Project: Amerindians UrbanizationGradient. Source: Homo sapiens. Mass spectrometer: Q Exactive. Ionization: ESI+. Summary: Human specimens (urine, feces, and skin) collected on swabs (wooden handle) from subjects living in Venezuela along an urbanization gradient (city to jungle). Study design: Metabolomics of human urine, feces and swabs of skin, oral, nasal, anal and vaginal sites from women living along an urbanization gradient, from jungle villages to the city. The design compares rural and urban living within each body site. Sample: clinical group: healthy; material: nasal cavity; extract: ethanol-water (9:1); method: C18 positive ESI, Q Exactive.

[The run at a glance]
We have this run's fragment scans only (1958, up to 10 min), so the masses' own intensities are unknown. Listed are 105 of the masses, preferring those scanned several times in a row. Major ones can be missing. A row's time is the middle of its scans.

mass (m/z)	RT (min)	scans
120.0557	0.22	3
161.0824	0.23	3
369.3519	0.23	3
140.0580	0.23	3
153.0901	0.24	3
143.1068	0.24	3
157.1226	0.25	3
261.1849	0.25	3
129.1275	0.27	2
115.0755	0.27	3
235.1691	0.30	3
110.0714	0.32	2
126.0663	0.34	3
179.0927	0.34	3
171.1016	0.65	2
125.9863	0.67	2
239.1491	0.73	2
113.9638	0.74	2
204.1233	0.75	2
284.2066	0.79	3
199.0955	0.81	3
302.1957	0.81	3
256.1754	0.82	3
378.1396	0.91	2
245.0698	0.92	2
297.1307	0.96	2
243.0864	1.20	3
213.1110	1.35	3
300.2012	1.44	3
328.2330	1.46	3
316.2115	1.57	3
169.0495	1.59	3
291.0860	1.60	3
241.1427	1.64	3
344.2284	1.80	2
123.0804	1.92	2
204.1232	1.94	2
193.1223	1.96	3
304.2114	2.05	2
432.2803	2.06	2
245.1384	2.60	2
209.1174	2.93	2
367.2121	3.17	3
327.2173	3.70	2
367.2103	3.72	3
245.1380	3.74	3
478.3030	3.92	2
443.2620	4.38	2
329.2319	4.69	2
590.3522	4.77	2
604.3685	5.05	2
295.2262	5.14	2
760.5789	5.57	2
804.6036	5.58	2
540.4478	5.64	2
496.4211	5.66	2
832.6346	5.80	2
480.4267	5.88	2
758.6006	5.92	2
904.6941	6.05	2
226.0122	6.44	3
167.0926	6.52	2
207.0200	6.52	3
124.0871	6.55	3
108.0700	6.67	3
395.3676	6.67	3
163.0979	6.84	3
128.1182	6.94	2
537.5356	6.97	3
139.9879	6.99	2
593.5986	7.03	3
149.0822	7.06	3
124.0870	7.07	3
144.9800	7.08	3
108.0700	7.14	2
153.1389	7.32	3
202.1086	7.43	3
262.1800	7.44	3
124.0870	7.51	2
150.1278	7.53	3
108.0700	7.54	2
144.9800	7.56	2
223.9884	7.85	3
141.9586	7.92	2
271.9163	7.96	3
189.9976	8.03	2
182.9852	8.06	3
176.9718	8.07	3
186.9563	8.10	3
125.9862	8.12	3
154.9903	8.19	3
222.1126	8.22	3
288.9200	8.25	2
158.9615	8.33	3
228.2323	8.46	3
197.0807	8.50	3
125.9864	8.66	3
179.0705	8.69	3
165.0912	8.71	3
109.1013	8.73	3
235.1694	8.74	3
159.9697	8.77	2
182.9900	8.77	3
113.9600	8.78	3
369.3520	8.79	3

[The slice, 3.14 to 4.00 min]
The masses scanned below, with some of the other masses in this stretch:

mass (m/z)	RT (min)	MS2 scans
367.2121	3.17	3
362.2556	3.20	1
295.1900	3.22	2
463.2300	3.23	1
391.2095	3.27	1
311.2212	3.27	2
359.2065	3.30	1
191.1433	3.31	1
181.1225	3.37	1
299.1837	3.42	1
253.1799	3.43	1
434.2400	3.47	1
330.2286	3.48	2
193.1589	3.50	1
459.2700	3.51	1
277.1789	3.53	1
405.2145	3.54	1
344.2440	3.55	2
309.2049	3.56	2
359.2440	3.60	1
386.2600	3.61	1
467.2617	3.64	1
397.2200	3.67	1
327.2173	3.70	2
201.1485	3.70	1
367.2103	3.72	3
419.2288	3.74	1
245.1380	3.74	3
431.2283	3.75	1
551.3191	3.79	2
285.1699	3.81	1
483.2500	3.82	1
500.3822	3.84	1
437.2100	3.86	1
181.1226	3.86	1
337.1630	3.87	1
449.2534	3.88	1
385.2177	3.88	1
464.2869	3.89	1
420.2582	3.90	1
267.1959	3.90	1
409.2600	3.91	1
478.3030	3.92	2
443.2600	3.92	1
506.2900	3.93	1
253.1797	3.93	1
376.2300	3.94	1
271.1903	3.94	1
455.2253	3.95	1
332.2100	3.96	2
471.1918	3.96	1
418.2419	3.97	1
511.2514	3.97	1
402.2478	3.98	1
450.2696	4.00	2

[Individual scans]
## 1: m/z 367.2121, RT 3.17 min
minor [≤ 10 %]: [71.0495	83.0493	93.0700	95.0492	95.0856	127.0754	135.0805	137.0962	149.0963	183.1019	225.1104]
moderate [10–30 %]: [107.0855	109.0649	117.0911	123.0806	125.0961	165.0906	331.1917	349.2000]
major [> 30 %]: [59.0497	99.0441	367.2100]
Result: Likely formula C20H30O6 ([M+H]+, ion C20H31O6+). This scan alone may not settle the call. Estimated probability 0.76.
Peaks: 367.2100 C20H31O6+ (precursor); 349.2000 C20H29O5+; 331.1917 C20H27O4+; 183.1019 C10H15O3+; 165.0906 C10H13O2+; 149.0963 C10H13O+; 137.0962 C9H13O+; 135.0805 C9H11O+; 127.0754 C7H11O2+; 117.0911 C6H13O2+; 109.0649 C7H9O+; 107.0855 C8H11+; 99.0441 C5H7O2+; 95.0856 C7H11+; 95.0492 C6H7O+; 93.0700 C7H9+; 83.0493 C5H7O+; 71.0495 C4H7O+; 59.0497 C3H7O+

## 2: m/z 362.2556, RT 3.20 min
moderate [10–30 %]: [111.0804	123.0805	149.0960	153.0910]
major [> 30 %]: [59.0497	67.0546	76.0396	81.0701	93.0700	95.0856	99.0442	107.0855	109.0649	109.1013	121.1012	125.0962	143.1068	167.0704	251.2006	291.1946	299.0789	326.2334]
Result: The ion is C18H36NO6+. This scan alone may not settle the call. Estimated probability 0.90.
Peaks: 326.2334 C18H32NO4+; 291.1946 C18H27O3+; 251.2006 C16H27O2+; 167.0704 C9H11O3+; 153.0910 C9H13O2+; 149.0960 C10H13O+; 143.1068 C8H15O2+; 111.0804 C7H11O+; 109.1013 C8H13+; 109.0649 C7H9O+; 107.0855 C8H11+; 99.0442 C5H7O2+; 95.0856 C7H11+; 93.0700 C7H9+; 81.0701 C6H9+; 67.0546 C5H7+; 59.0497 C3H7O+

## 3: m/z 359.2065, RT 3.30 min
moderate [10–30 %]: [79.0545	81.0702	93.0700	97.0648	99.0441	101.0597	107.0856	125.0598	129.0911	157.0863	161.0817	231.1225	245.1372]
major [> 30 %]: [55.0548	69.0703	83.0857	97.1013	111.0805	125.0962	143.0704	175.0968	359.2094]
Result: Tentative composition C18H31O7+. Estimated probability 0.57.
Peaks: 359.2094 C18H31O7+ (precursor); 231.1225 C11H19O5+; 175.0968 C8H15O4+; 161.0817 C7H13O4+; 157.0863 C8H13O3+; 143.0704 C7H11O3+; 129.0911 C7H13O2+; 125.0598 C7H9O2+; 111.0805 C7H11O+; 107.0856 C8H11+; 101.0597 C5H9O2+; 99.0441 C5H7O2+; 97.1013 C7H13+; 97.0648 C6H9O+; 93.0700 C7H9+; 83.0857 C6H11+; 81.0702 C6H9+; 79.0545 C6H7+; 69.0703 C5H9+; 55.0548 C4H7+

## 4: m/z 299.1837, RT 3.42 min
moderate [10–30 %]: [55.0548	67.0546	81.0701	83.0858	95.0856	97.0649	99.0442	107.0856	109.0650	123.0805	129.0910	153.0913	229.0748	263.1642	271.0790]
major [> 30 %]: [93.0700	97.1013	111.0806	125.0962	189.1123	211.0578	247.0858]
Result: The ion is C16H27O5+. Estimated probability 0.98.
Peaks: 263.1642 C16H23O3+; 189.1123 C9H17O4+; 153.0913 C9H13O2+; 129.0910 C7H13O2+; 111.0806 C7H11O+; 109.0650 C7H9O+; 107.0856 C8H11+; 99.0442 C5H7O2+; 97.1013 C7H13+; 97.0649 C6H9O+; 95.0856 C7H11+; 93.0700 C7H9+; 83.0858 C6H11+; 81.0701 C6H9+; 67.0546 C5H7+; 55.0548 C4H7+

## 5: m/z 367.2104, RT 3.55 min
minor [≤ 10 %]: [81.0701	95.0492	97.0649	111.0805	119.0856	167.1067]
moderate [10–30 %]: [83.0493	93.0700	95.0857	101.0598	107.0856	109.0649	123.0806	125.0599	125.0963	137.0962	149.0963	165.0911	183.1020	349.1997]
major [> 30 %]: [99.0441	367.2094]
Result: Mass differences fit H2O to 349.1997. Formula candidates: C20H31O6+ 0.90. If C20H31O6+: fragment formulas: 349.1997 C20H29O5+, 183.1020 C10H15O3+, 167.1067 C10H15O2+, 165.0911 C10H13O2+, 149.0963 C10H13O+, 137.0962 C9H13O+, 125.0599 C7H9O2+, 119.0856 C9H11+, 111.0805 C7H11O+, 109.0649 C7H9O+, 107.0856 C8H11+, 101.0598 C5H9O2+, 99.0441 C5H7O2+, 97.0649 C6H9O+, 95.0857 C7H11+, 95.0492 C6H7O+, 93.0700 C7H9+, 83.0493 C5H7O+, 81.0701 C6H9+. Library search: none. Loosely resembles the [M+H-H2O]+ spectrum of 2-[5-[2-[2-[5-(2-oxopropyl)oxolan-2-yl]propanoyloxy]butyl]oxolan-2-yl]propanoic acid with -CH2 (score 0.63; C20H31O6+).

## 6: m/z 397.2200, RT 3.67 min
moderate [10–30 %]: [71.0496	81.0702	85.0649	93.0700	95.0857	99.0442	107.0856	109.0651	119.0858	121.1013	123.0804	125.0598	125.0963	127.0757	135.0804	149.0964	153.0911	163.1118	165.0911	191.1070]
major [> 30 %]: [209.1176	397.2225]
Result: Tentative composition C21H33O7+. Another ion of the same compound would help confirm this. Estimated probability 0.68.
Peaks: 397.2225 C21H33O7+ (precursor); 209.1176 C12H17O3+; 191.1070 C12H15O2+; 165.0911 C10H13O2+; 163.1118 C11H15O+; 153.0911 C9H13O2+; 149.0964 C10H13O+; 135.0804 C9H11O+; 127.0757 C7H11O2+; 125.0598 C7H9O2+; 119.0858 C9H11+; 109.0651 C7H9O+; 107.0856 C8H11+; 99.0442 C5H7O2+; 95.0857 C7H11+; 93.0700 C7H9+; 85.0649 C5H9O+; 81.0702 C6H9+; 71.0496 C4H7O+

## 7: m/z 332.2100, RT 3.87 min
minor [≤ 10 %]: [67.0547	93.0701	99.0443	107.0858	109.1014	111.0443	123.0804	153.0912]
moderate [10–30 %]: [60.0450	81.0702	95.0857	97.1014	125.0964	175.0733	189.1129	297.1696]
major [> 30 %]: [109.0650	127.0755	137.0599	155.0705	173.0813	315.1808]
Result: By mass alone: 127.0755 C7H11O2+, 111.0443 C6H7O2+, 109.1014 C8H13+, 109.0650 C7H9O+, 107.0858 C8H11+, 99.0443 C5H7O2+, 97.1014 C7H13+, 95.0857 C7H11+, 93.0701 C7H9+, 81.0702 C6H9+, 67.0547 C5H7+, 60.0450 C2H6NO+. No confident formula. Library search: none.

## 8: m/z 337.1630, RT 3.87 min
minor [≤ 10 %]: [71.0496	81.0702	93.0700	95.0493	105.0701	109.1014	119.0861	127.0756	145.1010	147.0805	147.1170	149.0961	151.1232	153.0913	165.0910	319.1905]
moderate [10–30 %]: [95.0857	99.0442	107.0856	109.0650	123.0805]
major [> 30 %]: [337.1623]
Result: Likely formula C16H26O6 ([M+Na]+, ion C16H26NaO6+). This scan alone may not settle the call. Estimated probability 0.75.
Peaks: 337.1623 C16H26NaO6+ (precursor); 165.0910 C10H13O2+; 153.0913 C9H13O2+; 149.0961 C10H13O+; 147.1170 C11H15+; 147.0805 C10H11O+; 145.1010 C11H13+; 127.0756 C7H11O2+; 119.0861 C9H11+; 109.1014 C8H13+; 109.0650 C7H9O+; 107.0856 C8H11+; 105.0701 C8H9+; 99.0442 C5H7O2+; 95.0857 C7H11+; 95.0493 C6H7O+; 93.0700 C7H9+; 81.0702 C6H9+; 71.0496 C4H7O+

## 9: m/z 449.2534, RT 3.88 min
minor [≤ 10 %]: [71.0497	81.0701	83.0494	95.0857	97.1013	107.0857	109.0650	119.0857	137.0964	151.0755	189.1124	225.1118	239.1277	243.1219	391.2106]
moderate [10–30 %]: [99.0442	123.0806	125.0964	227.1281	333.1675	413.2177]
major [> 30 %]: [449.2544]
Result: The ion is C25H37O7+. This scan alone may not settle the call. Estimated probability 0.96.
Peaks: 449.2544 C25H37O7+ (precursor); 391.2106 C22H31O6+; 243.1219 C12H19O5+; 239.1277 C13H19O4+; 227.1281 C12H19O4+; 225.1118 C12H17O4+; 189.1124 C9H17O4+; 151.0755 C9H11O2+; 137.0964 C9H13O+; 119.0857 C9H11+; 109.0650 C7H9O+; 107.0857 C8H11+; 99.0442 C5H7O2+; 97.1013 C7H13+; 95.0857 C7H11+; 83.0494 C5H7O+; 81.0701 C6H9+; 71.0497 C4H7O+

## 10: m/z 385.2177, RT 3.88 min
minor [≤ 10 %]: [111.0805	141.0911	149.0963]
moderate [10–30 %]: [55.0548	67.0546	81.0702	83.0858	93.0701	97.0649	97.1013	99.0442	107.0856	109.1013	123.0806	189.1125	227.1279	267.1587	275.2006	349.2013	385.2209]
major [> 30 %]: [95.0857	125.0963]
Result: By mass alone: 149.0963 C10H13O+, 109.1013 C8H13+, 107.0856 C8H11+, 99.0442 C5H7O2+, 97.1013 C7H13+, 97.0649 C6H9O+, 95.0857 C7H11+, 93.0701 C7H9+, 83.0858 C6H11+, 81.0702 C6H9+, 67.0546 C5H7+, 55.0548 C4H7+. No confident formula. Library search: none.

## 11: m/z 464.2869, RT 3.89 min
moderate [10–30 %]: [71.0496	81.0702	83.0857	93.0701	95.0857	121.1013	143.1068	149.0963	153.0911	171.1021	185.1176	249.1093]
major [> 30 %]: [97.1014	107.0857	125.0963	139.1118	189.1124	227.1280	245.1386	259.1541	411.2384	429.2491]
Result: Tentative composition C22H42NO9+.
Peaks: 429.2491 C22H37O8+; 411.2384 C22H35O7+; 259.1541 C13H23O5+; 245.1386 C12H21O5+; 227.1280 C12H19O4+; 189.1124 C9H17O4+; 185.1176 C10H17O3+; 171.1021 C9H15O3+; 153.0911 C9H13O2+; 149.0963 C10H13O+; 143.1068 C8H15O2+; 139.1118 C9H15O+; 107.0857 C8H11+; 97.1014 C7H13+; 95.0857 C7H11+; 93.0701 C7H9+; 83.0857 C6H11+; 81.0702 C6H9+; 71.0496 C4H7O+

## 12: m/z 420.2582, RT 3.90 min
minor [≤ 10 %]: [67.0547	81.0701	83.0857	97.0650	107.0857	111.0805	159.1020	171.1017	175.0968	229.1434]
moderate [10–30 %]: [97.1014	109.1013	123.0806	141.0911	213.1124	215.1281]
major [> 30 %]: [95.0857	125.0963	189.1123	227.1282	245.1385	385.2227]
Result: Tentative composition C20H38NO8+.
Peaks: 385.2227 C20H33O7+; 245.1385 C12H21O5+; 229.1434 C12H21O4+; 227.1282 C12H19O4+; 215.1281 C11H19O4+; 213.1124 C11H17O4+; 189.1123 C9H17O4+; 175.0968 C8H15O4+; 171.1017 C9H15O3+; 159.1020 C8H15O3+; 141.0911 C8H13O2+; 111.0805 C7H11O+; 109.1013 C8H13+; 107.0857 C8H11+; 97.1014 C7H13+; 97.0650 C6H9O+; 95.0857 C7H11+; 83.0857 C6H11+; 81.0701 C6H9+; 67.0547 C5H7+

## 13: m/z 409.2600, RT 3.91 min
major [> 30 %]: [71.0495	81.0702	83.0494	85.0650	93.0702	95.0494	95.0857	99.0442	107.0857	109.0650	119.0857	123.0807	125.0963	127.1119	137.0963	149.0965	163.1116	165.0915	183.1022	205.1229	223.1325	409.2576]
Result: Formula candidates: C23H37O6+ 0.60. If C23H37O6+: fragment formulas: 223.1325 C13H19O3+, 205.1229 C13H17O2+, 183.1022 C10H15O3+, 165.0915 C10H13O2+, 163.1116 C11H15O+, 149.0965 C10H13O+, 137.0963 C9H13O+, 127.1119 C8H15O+, 119.0857 C9H11+, 109.0650 C7H9O+, 107.0857 C8H11+, 99.0442 C5H7O2+, 95.0857 C7H11+, 95.0494 C6H7O+, 93.0702 C7H9+, 85.0650 C5H9O+, 83.0494 C5H7O+, 81.0702 C6H9+, 71.0495 C4H7O+. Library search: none. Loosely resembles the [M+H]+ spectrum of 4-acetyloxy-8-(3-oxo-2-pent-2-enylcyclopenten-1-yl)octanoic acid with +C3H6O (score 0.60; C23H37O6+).

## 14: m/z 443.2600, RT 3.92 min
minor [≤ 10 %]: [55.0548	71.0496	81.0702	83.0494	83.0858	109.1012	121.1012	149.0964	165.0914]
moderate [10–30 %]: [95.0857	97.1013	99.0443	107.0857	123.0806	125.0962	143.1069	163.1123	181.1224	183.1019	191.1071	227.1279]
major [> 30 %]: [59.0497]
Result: By mass alone: 163.1123 C11H15O+, 149.0964 C10H13O+, 143.1069 C8H15O2+, 109.1012 C8H13+, 107.0857 C8H11+, 99.0443 C5H7O2+, 97.1013 C7H13+, 95.0857 C7H11+, 83.0858 C6H11+, 83.0494 C5H7O+, 81.0702 C6H9+, 71.0496 C4H7O+, 59.0497 C3H7O+, 55.0548 C4H7+. Formula candidates: C30H35O3+ 0.10. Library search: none.

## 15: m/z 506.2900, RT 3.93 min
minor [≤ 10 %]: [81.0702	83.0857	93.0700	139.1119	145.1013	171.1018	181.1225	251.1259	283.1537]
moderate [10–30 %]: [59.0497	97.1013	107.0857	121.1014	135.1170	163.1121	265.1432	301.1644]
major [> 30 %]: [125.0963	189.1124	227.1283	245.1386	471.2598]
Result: By mass alone: 163.1121 C11H15O+, 145.1013 C11H13+, 135.1170 C10H15+, 107.0857 C8H11+, 97.1013 C7H13+, 93.0700 C7H9+, 83.0857 C6H11+, 81.0702 C6H9+, 59.0497 C3H7O+. No confident formula. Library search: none.

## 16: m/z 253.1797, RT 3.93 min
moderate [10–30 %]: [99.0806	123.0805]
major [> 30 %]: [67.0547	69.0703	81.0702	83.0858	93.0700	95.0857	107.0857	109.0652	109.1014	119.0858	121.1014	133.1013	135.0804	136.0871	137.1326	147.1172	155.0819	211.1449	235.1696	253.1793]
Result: The ion is C15H25O3+. Estimated probability 1.00.
Peaks: 253.1793 C15H25O3+ (precursor); 235.1696 C15H23O2+; 147.1172 C11H15+; 137.1326 C10H17+; 135.0804 C9H11O+; 133.1013 C10H13+; 119.0858 C9H11+; 109.1014 C8H13+; 109.0652 C7H9O+; 107.0857 C8H11+; 99.0806 C6H11O+; 95.0857 C7H11+; 93.0700 C7H9+; 83.0858 C6H11+; 81.0702 C6H9+; 69.0703 C5H9+; 67.0547 C5H7+

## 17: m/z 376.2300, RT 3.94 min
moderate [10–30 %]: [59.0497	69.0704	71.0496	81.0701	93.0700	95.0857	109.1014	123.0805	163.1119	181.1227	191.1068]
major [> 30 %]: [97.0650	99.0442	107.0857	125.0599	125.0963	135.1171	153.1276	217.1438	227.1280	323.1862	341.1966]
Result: By mass alone: 153.1276 C10H17O+, 135.1171 C10H15+, 125.0599 C7H9O2+, 109.1014 C8H13+, 107.0857 C8H11+, 99.0442 C5H7O2+, 97.0650 C6H9O+, 95.0857 C7H11+, 93.0700 C7H9+, 81.0701 C6H9+, 71.0496 C4H7O+, 69.0704 C5H9+, 59.0497 C3H7O+. No confident formula. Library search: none.

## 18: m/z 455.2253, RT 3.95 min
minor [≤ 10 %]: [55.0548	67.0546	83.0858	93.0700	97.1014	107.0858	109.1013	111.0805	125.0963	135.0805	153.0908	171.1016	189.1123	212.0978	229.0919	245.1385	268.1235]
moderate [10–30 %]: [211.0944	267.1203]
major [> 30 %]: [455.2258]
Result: Tentative composition C21H36NaO9+.
Peaks: 455.2258 C21H36NaO9+ (precursor); 267.1203 C12H20NaO5+; 245.1385 C12H21O5+; 211.0944 C9H16NaO4+; 189.1123 C9H17O4+; 171.1016 C9H15O3+; 107.0858 C8H11+; 97.1014 C7H13+; 83.0858 C6H11+

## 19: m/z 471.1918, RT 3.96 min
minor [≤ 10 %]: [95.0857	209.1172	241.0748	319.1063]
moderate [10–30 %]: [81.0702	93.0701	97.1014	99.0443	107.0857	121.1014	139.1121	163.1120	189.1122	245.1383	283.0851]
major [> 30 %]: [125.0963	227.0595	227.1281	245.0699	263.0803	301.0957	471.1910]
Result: By mass alone: 163.1120 C11H15O+, 139.1121 C9H15O+, 107.0857 C8H11+, 99.0443 C5H7O2+, 97.1014 C7H13+, 95.0857 C7H11+, 93.0701 C7H9+, 81.0702 C6H9+. Formula candidates: C28H27N2O5+ 0.23. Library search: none.

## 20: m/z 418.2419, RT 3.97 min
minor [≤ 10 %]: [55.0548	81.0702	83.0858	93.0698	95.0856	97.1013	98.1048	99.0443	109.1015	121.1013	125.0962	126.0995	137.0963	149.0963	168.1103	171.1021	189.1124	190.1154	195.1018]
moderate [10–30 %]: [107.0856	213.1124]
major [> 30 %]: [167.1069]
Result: Tentative composition C20H36NO8+. Estimated probability 0.71.
Peaks: 213.1124 C11H17O4+; 195.1018 C11H15O3+; 189.1124 C9H17O4+; 167.1069 C10H15O2+; 149.0963 C10H13O+; 107.0856 C8H11+; 97.1013 C7H13+

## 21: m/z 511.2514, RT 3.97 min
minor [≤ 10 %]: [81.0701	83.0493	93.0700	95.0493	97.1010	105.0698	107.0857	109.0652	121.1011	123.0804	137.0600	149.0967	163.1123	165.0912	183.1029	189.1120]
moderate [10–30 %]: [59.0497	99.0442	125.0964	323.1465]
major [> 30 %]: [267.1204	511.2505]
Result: Tentative composition C24H40NaO10+. Estimated probability 0.88.
Peaks: 511.2505 C24H40NaO10+ (precursor); 323.1465 C15H24NaO6+; 267.1204 C12H20NaO5+; 189.1120 C9H17O4+; 165.0912 C10H13O2+; 163.1123 C11H15O+; 149.0967 C10H13O+; 137.0600 C8H9O2+; 109.0652 C7H9O+; 107.0857 C8H11+; 105.0698 C8H9+; 99.0442 C5H7O2+; 97.1010 C7H13+; 95.0493 C6H7O+; 93.0700 C7H9+; 83.0493 C5H7O+; 81.0701 C6H9+; 59.0497 C3H7O+

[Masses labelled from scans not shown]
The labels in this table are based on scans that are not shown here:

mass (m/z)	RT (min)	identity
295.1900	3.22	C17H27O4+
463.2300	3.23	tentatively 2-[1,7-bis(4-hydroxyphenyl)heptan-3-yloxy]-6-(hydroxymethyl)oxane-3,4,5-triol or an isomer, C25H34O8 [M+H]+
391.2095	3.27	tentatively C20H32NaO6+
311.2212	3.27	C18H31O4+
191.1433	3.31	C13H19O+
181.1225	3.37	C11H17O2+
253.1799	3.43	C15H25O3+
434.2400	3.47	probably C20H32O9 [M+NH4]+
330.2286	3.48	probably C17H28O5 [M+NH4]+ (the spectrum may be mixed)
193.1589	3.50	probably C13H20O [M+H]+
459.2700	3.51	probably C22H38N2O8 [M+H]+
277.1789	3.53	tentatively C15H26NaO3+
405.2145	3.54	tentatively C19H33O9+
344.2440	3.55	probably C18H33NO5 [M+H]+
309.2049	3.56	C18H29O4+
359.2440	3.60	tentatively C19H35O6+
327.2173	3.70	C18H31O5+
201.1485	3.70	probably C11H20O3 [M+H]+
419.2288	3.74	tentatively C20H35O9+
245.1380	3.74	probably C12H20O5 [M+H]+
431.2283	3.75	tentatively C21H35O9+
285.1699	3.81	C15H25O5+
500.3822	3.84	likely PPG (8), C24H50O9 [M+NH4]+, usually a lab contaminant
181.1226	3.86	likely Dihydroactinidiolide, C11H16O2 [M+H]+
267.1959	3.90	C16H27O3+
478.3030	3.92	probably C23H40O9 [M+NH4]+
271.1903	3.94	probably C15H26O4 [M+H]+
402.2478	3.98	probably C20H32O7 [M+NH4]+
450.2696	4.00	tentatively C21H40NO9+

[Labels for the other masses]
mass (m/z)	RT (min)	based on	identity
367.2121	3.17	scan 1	probably C20H30O6 [M+H]+
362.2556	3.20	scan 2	probably C18H36NO6+
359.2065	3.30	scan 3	tentatively C18H31O7+
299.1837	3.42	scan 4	C16H27O5+
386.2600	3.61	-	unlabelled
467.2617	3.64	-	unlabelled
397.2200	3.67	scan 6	tentatively C21H33O7+
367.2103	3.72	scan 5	unlabelled
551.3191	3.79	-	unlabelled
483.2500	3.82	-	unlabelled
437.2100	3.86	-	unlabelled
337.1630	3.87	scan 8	probably C16H26O6 [M+Na]+
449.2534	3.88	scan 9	probably C25H37O7+
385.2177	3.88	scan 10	unlabelled
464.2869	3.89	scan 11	tentatively C22H42NO9+
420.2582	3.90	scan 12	tentatively C20H38NO8+
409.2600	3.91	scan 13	unlabelled
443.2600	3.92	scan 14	unlabelled
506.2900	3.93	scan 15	unlabelled
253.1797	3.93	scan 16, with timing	probably [M+H-H2O]+ of the molecule that gives 271.1903 (C15H26O4)
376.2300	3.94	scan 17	unlabelled
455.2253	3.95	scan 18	tentatively C21H36NaO9+
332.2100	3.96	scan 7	unlabelled
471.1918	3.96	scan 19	unlabelled
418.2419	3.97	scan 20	tentatively C20H36NO8+
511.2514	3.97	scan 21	tentatively C24H40NaO10+

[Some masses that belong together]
- At 3.94 min, 2 masses probably come from one molecule, C15H26O4: 271.1903 [M+H]+ and 253.1797 [M+H-H2O]+.